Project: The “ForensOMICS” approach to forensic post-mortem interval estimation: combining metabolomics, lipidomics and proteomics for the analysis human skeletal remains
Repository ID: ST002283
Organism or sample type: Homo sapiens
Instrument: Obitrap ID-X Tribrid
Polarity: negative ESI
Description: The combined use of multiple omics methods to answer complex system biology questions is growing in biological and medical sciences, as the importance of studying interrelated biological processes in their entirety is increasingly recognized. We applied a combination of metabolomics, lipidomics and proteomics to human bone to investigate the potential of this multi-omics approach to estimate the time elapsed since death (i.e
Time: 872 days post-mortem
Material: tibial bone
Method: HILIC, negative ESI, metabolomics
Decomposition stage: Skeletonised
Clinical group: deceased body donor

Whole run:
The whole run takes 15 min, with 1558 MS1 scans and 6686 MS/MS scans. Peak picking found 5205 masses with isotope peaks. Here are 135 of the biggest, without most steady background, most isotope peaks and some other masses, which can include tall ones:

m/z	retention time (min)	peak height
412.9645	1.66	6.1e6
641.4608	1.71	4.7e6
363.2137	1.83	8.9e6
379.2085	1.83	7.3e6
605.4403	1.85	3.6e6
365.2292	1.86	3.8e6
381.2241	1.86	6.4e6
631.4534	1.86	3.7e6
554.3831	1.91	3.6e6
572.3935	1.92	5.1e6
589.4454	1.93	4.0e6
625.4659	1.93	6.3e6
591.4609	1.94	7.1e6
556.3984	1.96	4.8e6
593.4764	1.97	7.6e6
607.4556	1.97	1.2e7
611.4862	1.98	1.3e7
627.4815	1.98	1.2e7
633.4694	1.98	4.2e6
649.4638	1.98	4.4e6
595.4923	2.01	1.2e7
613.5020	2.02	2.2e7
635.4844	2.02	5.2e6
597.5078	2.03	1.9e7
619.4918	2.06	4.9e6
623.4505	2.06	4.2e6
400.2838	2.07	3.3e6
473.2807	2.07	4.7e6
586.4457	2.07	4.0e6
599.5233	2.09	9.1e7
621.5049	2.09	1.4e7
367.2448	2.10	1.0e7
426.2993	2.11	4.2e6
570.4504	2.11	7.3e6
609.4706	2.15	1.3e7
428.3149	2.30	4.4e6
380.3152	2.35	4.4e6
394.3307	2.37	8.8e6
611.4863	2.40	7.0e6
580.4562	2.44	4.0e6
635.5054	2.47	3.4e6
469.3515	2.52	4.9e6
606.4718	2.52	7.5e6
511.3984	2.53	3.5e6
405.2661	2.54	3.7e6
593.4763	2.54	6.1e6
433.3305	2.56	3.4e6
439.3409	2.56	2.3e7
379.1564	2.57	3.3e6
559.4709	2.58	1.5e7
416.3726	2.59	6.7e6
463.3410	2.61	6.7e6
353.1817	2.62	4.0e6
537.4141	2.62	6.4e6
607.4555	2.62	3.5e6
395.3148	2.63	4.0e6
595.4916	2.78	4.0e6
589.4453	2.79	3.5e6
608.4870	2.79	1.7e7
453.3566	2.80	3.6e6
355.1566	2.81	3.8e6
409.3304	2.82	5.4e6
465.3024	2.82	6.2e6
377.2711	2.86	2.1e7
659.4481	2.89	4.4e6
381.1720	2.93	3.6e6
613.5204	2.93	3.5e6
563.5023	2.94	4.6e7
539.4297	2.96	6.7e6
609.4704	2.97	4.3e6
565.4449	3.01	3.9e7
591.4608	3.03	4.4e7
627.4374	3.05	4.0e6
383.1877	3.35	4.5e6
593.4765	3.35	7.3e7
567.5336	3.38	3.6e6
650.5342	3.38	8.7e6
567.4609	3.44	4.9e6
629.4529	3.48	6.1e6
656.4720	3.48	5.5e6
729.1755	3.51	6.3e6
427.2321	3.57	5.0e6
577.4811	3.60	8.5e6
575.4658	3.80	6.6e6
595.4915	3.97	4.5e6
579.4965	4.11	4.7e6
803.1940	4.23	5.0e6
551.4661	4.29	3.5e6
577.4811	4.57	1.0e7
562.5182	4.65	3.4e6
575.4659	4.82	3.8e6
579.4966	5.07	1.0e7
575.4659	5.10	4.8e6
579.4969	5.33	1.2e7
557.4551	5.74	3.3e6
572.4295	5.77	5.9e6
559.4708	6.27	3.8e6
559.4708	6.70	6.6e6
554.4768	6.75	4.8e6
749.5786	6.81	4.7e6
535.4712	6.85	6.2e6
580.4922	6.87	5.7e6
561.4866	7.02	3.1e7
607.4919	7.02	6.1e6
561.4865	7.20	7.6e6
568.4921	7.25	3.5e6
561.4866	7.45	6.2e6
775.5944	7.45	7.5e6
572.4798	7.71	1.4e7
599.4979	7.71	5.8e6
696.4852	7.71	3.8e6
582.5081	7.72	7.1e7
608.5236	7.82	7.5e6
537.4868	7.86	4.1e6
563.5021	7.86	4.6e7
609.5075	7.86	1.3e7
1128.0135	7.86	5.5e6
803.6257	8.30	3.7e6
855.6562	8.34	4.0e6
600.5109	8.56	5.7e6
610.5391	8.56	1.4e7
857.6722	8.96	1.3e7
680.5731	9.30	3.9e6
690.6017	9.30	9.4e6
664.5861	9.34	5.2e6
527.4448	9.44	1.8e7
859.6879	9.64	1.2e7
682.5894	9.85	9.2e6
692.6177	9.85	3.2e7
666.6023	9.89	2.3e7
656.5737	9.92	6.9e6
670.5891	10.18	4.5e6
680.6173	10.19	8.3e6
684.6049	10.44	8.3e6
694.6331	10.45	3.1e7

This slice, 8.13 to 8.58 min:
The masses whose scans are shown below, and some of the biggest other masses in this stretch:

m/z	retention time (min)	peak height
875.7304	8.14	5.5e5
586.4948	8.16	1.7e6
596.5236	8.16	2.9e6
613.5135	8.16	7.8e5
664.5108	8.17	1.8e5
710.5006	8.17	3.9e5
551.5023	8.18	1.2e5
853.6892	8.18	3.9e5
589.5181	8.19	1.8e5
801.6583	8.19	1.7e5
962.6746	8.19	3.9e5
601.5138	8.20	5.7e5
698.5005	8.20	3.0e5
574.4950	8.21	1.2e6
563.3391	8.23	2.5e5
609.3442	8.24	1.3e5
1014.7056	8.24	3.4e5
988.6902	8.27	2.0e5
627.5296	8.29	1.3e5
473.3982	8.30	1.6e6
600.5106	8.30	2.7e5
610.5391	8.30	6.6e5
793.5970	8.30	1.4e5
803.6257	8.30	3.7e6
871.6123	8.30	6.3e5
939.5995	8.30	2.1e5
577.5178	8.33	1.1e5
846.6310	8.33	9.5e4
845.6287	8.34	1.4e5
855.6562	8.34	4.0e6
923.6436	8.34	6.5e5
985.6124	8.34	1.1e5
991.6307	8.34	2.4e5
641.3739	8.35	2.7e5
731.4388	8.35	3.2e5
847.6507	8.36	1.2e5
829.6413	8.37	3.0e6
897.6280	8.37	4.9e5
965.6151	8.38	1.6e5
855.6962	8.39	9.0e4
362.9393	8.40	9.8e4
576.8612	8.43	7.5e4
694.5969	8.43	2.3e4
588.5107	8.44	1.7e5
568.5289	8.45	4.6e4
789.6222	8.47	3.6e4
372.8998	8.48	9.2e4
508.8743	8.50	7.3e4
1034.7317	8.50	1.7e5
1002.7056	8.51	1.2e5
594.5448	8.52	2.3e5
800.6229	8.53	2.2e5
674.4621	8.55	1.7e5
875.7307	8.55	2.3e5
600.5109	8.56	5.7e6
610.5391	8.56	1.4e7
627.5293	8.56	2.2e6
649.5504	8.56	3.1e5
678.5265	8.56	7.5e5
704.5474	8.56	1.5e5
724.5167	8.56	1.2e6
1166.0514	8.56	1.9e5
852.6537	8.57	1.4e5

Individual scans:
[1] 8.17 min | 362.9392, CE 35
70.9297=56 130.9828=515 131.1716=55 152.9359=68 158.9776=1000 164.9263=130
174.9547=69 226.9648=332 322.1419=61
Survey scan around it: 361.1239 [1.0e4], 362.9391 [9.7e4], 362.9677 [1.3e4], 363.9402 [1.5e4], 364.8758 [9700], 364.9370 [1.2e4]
Likely inorganic or metal-containing ion.

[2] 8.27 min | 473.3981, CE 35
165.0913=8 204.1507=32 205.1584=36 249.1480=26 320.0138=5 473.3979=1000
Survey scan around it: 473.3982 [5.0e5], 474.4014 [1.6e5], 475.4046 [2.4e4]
Ion C31H53O3-, likely [M-H]- of C31H54O3; structure open. Likely class: Benzene and substituted derivatives.
Possible structures for C31H54O3 [M-H]- (probability): hexadecyl 3,5-ditert-butyl-4-hydroxybenzoate, CCCCCCCCCCCCCCCCOC(=O)c1cc(C(C)(C)C)c(O)c(C(C)(C)C)c1 (46%); hexadecyl 3,5-dibutyl-4-hydroxybenzoate, CCCCCCCCCCCCCCCCOC(=O)c1cc(CCCC)c(O)c(CCCC)c1 (12%); hexadecyl 4-hydroxy-3,5-bis(2-methylpropyl)benzoate, CCCCCCCCCCCCCCCCOC(=O)c1cc(CC(C)C)c(O)c(CC(C)C)c1 (4%); other (38%)
Annotated peaks: 165.0913: C10H13O2-; 205.1584: C14H21O-; 249.1480: C15H21O3-; 473.3979: C31H53O3- precursor

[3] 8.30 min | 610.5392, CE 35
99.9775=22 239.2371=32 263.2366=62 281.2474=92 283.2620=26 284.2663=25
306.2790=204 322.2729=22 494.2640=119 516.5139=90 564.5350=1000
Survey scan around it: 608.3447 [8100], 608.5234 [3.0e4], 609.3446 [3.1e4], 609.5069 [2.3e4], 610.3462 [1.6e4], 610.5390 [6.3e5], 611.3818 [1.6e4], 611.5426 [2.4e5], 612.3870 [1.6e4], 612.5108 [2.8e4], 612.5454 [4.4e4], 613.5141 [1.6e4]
Composition C37H72NO5-; not identified further. Likely class: Sphingolipids.
Annotated peaks: 263.2366: C18H31O-; 281.2474: C18H33O2-; 306.2790: C20H36NO-; 516.5139: C35H66NO- loss of C2H6O4; 564.5350: C36H70NO3- loss of CH2O2

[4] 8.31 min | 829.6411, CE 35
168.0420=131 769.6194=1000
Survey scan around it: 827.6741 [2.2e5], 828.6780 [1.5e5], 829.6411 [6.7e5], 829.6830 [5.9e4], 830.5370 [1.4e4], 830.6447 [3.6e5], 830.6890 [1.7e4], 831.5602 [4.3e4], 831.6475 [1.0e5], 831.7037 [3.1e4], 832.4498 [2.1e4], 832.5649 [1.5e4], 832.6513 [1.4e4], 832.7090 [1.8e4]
Lipid SM 40:2;O2 (C45H89N2O6P, [M+HCOO]-); chains and positions are not fixed.
Annotated peaks: 168.0420: C4H11NO4P-; 769.6194: C44H86N2O6P- loss of C2H4O2

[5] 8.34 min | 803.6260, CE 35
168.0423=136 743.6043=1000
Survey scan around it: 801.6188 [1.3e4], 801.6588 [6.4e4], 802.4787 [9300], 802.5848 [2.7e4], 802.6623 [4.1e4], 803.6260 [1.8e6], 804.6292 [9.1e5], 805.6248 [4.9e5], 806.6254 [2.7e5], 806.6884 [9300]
Lipid SM 38:1;O2 (C43H87N2O6P, [M+HCOO]-); chains and positions are not fixed.
Annotated peaks: 168.0423: C4H11NO4P-; 743.6043: C42H84N2O6P- loss of C2H4O2

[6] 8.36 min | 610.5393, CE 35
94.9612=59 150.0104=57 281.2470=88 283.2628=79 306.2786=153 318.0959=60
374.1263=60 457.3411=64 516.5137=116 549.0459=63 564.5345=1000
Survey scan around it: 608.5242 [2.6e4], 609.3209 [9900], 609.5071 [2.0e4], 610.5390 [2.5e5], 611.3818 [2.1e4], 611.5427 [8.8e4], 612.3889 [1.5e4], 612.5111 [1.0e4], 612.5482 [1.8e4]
Composition C37H72NO5-; not identified further.
Annotated peaks: 281.2470: C18H33O2-; 283.2628: C18H35O2-; 306.2786: C20H36NO-; 516.5137: C35H66NO- loss of C2H6O4; 564.5345: C36H70NO3- loss of CH2O2

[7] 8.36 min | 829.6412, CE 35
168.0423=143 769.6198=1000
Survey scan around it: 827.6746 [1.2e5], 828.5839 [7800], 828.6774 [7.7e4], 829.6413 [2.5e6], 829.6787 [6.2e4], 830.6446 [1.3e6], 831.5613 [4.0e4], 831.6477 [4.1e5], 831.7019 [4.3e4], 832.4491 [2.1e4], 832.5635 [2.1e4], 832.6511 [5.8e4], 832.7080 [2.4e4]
Lipid SM 40:2;O2 (C45H89N2O6P, [M+HCOO]-); chains and positions are not fixed.
Annotated peaks: 168.0423: C4H11NO4P-; 769.6198: C44H86N2O6P- loss of C2H4O2

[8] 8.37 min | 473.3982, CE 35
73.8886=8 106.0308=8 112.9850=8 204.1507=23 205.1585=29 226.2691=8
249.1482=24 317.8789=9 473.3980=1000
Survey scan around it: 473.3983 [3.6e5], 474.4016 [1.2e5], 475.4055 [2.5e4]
Ion C31H53O3-, likely [M-H]- of C31H54O3; structure open. Likely class: Benzene and substituted derivatives.
Possible structures for C31H54O3 [M-H]- (probability): hexadecyl 3,5-ditert-butyl-4-hydroxybenzoate, CCCCCCCCCCCCCCCCOC(=O)c1cc(C(C)(C)C)c(O)c(C(C)(C)C)c1 (31%); other (69%)
Annotated peaks: 205.1585: C14H21O-; 249.1482: C15H21O3-; 473.3980: C31H53O3- precursor

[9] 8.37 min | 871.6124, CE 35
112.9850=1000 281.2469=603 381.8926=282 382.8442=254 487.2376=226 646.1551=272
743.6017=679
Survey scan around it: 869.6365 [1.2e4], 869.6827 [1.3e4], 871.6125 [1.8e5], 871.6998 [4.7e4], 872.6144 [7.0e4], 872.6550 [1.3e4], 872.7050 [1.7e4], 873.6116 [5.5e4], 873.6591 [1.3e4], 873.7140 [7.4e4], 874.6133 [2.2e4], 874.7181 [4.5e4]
Elutes with scan 5, and the two masses fit one molecule, C43H87N2O6P, as [M+HCOO]- there and [M+HCOO+HCOONa]- here. That would make the ion C45H89N2NaO10P-.
Annotated peaks: 112.9850: C2H2NaO4-

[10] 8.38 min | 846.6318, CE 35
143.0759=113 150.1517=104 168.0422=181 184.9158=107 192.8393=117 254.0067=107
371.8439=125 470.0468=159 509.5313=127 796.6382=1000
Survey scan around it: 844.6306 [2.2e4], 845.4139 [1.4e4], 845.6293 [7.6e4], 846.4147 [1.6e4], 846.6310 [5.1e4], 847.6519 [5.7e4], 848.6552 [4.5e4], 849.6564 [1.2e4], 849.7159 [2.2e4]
Ion formula probably C46H88NO12-. This ion alone may not settle the call.

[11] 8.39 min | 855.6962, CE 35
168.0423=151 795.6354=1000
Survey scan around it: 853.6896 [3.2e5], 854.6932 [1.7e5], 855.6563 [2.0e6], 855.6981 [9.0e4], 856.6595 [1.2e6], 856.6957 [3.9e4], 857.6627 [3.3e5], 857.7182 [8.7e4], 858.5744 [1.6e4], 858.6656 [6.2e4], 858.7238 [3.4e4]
Ion formula probably C54H93O7-. The selected precursor is its M+2 isotope peak. The spectrum may be mixed.

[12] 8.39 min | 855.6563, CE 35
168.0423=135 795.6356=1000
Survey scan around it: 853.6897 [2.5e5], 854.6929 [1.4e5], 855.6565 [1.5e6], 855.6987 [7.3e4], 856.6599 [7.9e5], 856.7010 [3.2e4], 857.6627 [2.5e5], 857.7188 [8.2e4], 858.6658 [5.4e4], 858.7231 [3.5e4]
Ion C48H92N2O8P-, likely [M+HCOO]- of C47H91N2O6P; structure open. Likely class: Sphingolipids.
Annotated peaks: 168.0423: C4H11NO4P-; 795.6356: C46H88N2O6P- loss of C2H4O2

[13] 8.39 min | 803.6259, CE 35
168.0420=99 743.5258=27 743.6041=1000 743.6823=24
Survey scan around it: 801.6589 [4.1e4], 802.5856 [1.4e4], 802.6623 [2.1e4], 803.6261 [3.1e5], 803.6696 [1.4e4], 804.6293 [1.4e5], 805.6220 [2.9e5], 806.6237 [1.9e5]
sphingomyelin; SM 38:1;O2; C43H87N2O6P; [M+HCOO]-.
Annotated peaks: 168.0420: C4H11NO4P-; 743.6041: C42H84N2O6P- loss of C2H4O2

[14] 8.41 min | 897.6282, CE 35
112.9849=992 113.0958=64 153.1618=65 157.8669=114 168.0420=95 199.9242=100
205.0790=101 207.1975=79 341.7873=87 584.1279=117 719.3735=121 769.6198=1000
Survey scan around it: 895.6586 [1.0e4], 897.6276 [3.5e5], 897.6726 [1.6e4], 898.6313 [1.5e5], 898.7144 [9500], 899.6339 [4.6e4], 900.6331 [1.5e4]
Comes out with scan 4, and together they fit one molecule, C45H89N2O6P, as [M+HCOO]- there and [M+HCOO+HCOONa]- here. That would make the ion C47H91N2NaO10P-.
Annotated peaks: 112.9849: C2H2NaO4-; 113.0958: C7H13O-

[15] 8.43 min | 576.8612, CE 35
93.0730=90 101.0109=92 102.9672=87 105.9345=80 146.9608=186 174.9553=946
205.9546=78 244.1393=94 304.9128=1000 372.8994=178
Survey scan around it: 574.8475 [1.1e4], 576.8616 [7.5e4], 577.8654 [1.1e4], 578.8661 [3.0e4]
Likely inorganic or metal-containing ion.

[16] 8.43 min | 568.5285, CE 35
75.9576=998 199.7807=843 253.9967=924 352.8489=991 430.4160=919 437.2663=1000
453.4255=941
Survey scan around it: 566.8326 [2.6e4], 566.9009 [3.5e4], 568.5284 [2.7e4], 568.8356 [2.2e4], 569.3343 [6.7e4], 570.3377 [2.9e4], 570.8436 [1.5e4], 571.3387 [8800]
Ion formula probably C35H70NO4-. This ion alone may not settle the call. Some main peaks are unassigned, so the spectrum may be mixed.

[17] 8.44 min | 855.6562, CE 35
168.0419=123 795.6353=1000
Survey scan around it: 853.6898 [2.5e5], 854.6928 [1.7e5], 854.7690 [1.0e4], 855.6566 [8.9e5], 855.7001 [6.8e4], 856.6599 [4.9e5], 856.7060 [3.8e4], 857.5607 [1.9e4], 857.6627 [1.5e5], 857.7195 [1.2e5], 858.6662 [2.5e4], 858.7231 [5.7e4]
Ion C48H92N2O8P-, likely [M+HCOO]- of C47H91N2O6P; structure open. Likely class: Sphingolipids.
Annotated peaks: 168.0419: C4H11NO4P-; 795.6353: C46H88N2O6P- loss of C2H4O2

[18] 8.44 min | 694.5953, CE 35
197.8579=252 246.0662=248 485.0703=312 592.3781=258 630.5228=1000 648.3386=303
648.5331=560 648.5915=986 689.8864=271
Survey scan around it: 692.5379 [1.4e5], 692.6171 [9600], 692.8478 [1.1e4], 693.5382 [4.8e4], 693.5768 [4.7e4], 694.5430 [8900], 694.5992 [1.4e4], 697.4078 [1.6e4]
Ion formula probably C42H80NO6-. A better scan would help confirm this.
Annotated peaks: 648.5915: C41H78NO4- loss of CH2O2

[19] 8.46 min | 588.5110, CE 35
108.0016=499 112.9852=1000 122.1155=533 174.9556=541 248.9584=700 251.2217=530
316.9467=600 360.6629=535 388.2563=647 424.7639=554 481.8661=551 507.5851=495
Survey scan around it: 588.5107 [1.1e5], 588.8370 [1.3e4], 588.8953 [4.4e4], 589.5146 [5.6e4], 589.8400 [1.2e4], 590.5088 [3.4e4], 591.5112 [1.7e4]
Likely inorganic or metal-containing ion.

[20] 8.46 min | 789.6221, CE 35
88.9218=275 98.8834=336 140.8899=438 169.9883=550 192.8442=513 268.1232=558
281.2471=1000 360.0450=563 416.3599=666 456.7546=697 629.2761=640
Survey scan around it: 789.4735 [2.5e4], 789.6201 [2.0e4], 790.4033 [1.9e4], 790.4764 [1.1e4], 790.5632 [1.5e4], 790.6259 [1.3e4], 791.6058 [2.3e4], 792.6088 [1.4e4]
Composition C48H85O8-; not identified further. A better scan would help confirm this. Some main peaks are unassigned, so the spectrum may be mixed. The spectrum may be mixed.

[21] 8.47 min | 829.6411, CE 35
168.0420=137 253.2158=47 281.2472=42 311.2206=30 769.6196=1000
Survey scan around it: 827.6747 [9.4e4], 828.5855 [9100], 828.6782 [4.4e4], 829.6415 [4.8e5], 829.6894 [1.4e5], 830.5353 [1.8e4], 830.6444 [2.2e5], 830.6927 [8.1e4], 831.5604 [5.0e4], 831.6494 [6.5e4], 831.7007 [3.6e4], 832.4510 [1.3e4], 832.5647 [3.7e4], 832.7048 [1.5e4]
[M+HCOO]- of SM 40:2;O2, C45H89N2O6P (rule-based lipid annotation).
Annotated peaks: 168.0420: C4H11NO4P-; 253.2158: C16H29O2-; 281.2472: C18H33O2-; 769.6196: C44H86N2O6P- loss of C2H4O2

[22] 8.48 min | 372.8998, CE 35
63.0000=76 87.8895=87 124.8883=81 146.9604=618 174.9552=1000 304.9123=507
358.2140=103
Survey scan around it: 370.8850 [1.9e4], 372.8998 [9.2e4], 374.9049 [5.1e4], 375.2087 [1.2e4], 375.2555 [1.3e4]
Likely inorganic or metal-containing ion.

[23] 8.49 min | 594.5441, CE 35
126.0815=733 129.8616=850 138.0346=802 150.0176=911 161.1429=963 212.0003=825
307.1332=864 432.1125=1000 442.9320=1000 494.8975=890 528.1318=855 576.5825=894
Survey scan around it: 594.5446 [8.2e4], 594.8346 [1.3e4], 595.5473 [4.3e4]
Ion formula probably C37H72NO4-. This ion alone may not settle the call. Some main peaks are unassigned, so the spectrum may be mixed.

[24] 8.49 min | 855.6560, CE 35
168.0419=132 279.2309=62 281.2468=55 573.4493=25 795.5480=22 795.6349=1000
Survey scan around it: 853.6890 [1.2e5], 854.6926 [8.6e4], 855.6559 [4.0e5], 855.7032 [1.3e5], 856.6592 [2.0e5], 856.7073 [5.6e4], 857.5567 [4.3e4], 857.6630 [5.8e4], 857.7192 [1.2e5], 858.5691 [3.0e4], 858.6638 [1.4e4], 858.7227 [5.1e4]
SM 42:3;O2, C47H91N2O6P, [M+HCOO]-; sphingomyelin by its class-specific fragments.
Annotated peaks: 168.0419: C4H11NO4P-; 279.2309: C18H31O2-; 281.2468: C18H33O2-; 795.6349: C46H88N2O6P- loss of C2H4O2

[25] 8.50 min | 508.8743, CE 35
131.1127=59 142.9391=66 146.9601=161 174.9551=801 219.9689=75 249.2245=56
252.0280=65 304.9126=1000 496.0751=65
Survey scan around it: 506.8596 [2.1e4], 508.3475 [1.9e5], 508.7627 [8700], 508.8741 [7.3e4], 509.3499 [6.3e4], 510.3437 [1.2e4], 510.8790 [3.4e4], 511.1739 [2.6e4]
Likely inorganic or metal-containing ion. The spectrum may be mixed.

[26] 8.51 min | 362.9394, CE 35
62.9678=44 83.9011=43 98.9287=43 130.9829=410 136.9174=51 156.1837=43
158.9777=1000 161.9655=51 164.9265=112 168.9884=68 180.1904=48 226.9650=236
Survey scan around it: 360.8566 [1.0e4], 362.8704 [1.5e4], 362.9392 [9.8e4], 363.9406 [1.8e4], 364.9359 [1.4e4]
Likely inorganic or metal-containing ion.

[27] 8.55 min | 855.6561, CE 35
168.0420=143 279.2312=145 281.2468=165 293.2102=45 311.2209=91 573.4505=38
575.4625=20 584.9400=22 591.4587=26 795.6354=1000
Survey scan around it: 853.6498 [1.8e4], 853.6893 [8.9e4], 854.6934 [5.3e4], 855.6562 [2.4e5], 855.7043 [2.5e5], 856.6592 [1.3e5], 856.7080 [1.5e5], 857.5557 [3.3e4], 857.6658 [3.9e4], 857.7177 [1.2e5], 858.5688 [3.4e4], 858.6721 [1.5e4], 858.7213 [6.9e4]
Ion C48H92N2O8P-, likely [M+HCOO]- of C47H91N2O6P; structure open. Likely class: Sphingolipids.
Annotated peaks: 168.0420: C4H11NO4P-; 279.2312: C18H31O2-; 281.2468: C18H33O2-; 293.2102: C18H29O3-; 311.2209: C18H31O4-; 795.6354: C46H88N2O6P- loss of C2H4O2

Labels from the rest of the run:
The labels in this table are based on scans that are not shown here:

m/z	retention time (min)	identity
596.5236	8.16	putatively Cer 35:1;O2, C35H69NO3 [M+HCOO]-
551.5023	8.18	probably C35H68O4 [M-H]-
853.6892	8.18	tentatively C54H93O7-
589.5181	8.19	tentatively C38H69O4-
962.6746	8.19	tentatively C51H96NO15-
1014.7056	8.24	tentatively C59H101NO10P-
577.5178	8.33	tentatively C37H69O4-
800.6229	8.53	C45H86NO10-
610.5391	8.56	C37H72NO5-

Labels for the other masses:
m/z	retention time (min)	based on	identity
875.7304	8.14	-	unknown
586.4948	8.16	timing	probably [M+Cl]- of the molecule that gives 596.5236 (putatively Cer 35:1;O2)
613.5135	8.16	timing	probably [M+NO3]- of the molecule that gives 596.5236 (putatively Cer 35:1;O2)
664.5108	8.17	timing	probably [M+HCOO+HCOONa]- of the molecule that gives 596.5236 (putatively Cer 35:1;O2)
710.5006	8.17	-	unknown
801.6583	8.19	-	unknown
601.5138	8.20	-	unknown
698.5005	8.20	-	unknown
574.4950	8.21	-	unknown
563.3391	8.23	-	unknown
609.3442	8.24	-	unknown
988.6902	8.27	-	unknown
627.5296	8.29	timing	probably [M+NO3]- of the molecule that gives 610.5391 (C36H71NO3)
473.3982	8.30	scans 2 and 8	probably C31H54O3 [M-H]-
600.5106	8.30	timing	probably [M+Cl]- of the molecule that gives 610.5391 (C36H71NO3)
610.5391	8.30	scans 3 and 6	C37H72NO5-, which with 600.5106 and 627.5296 fits [M+HCOO]- of C36H71NO3
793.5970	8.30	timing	probably [M+Cl]- of the molecule that gives 803.6257 (SM 38:1;O2)
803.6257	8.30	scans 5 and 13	SM 38:1;O2, C43H87N2O6P [M+HCOO]-
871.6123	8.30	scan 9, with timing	probably [M+HCOO+HCOONa]- of the molecule that gives 803.6257 (SM 38:1;O2)
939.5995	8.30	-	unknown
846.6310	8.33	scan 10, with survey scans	probably an isotope peak of 845.6287, and not the ion that its scan alone suggests
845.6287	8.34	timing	probably [M+Cl]- of the molecule that gives 855.6562 (SM 42:3;O2)
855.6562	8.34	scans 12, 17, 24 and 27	SM 42:3;O2, C47H91N2O6P [M+HCOO]-
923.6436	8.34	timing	probably [M+HCOO+HCOONa]- of the molecule that gives 855.6562 (SM 42:3;O2)
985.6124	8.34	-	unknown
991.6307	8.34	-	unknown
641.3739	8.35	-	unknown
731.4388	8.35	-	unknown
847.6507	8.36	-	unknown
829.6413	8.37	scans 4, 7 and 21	SM 40:2;O2, C45H89N2O6P [M+HCOO]-
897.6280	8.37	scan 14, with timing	probably [M+HCOO+HCOONa]- of the molecule that gives 829.6413 (SM 40:2;O2)
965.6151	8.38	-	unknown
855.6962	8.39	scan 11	perhaps an isotope peak of C54H93O7-
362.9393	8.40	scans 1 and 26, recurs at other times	probably an inorganic or metal-containing ion (perhaps background, or a peak's tail)
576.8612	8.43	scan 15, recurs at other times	probably an inorganic or metal-containing ion (perhaps background, or a peak's tail)
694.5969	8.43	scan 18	tentatively C42H80NO6-
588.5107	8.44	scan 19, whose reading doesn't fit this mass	unknown
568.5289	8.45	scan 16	tentatively C35H70NO4- (the spectrum may be mixed)
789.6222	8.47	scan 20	probably C48H85O8- (the spectrum may be mixed)
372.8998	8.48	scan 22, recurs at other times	probably an inorganic or metal-containing ion (perhaps background, or a peak's tail)
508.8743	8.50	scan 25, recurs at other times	probably an inorganic or metal-containing ion (perhaps background, or a peak's tail)
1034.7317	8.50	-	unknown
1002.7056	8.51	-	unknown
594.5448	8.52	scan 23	tentatively C37H72NO4- (the spectrum may be mixed)
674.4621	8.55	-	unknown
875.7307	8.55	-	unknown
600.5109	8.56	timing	probably [M+Cl]- of the molecule that gives 610.5391 (C36H71NO3)
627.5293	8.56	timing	probably [M+NO3]- of the molecule that gives 610.5391 (C36H71NO3)
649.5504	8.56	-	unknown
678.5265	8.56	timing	probably [M+HCOO+HCOONa]- of the molecule that gives 610.5391 (C36H71NO3)
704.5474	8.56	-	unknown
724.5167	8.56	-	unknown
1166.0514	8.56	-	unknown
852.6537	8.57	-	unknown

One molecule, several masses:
- At 8.16 min, 4 masses probably come from one molecule, putatively Cer 35:1;O2 (C35H69NO3): 596.5236 [M+HCOO]-, 586.4948 [M+Cl]-, 613.5135 [M+NO3]- and 664.5108 [M+HCOO+HCOONa]-.
- At 8.30 min, 3 masses probably come from one molecule, SM 38:1;O2 (C43H87N2O6P): 803.6257 [M+HCOO]-, 793.5970 [M+Cl]- and 871.6123 [M+HCOO+HCOONa]-.
- At 8.30 min, 3 masses probably come from one molecule, C36H71NO3: 610.5391 [M+HCOO]-, 600.5106 [M+Cl]- and 627.5296 [M+NO3]-.
- At 8.34 min, 3 masses probably come from one molecule, SM 42:3;O2 (C47H91N2O6P): 855.6562 [M+HCOO]-, 845.6287 [M+Cl]- and 923.6436 [M+HCOO+HCOONa]-.
- At 8.37 min, 2 masses probably come from one molecule, SM 40:2;O2 (C45H89N2O6P): 829.6413 [M+HCOO]- and 897.6280 [M+HCOO+HCOONa]-.
- At 8.56 min, 4 masses probably come from one molecule, C36H71NO3: 610.5391 [M+HCOO]-, 600.5109 [M+Cl]-, 627.5293 [M+NO3]- and 678.5265 [M+HCOO+HCOONa]-.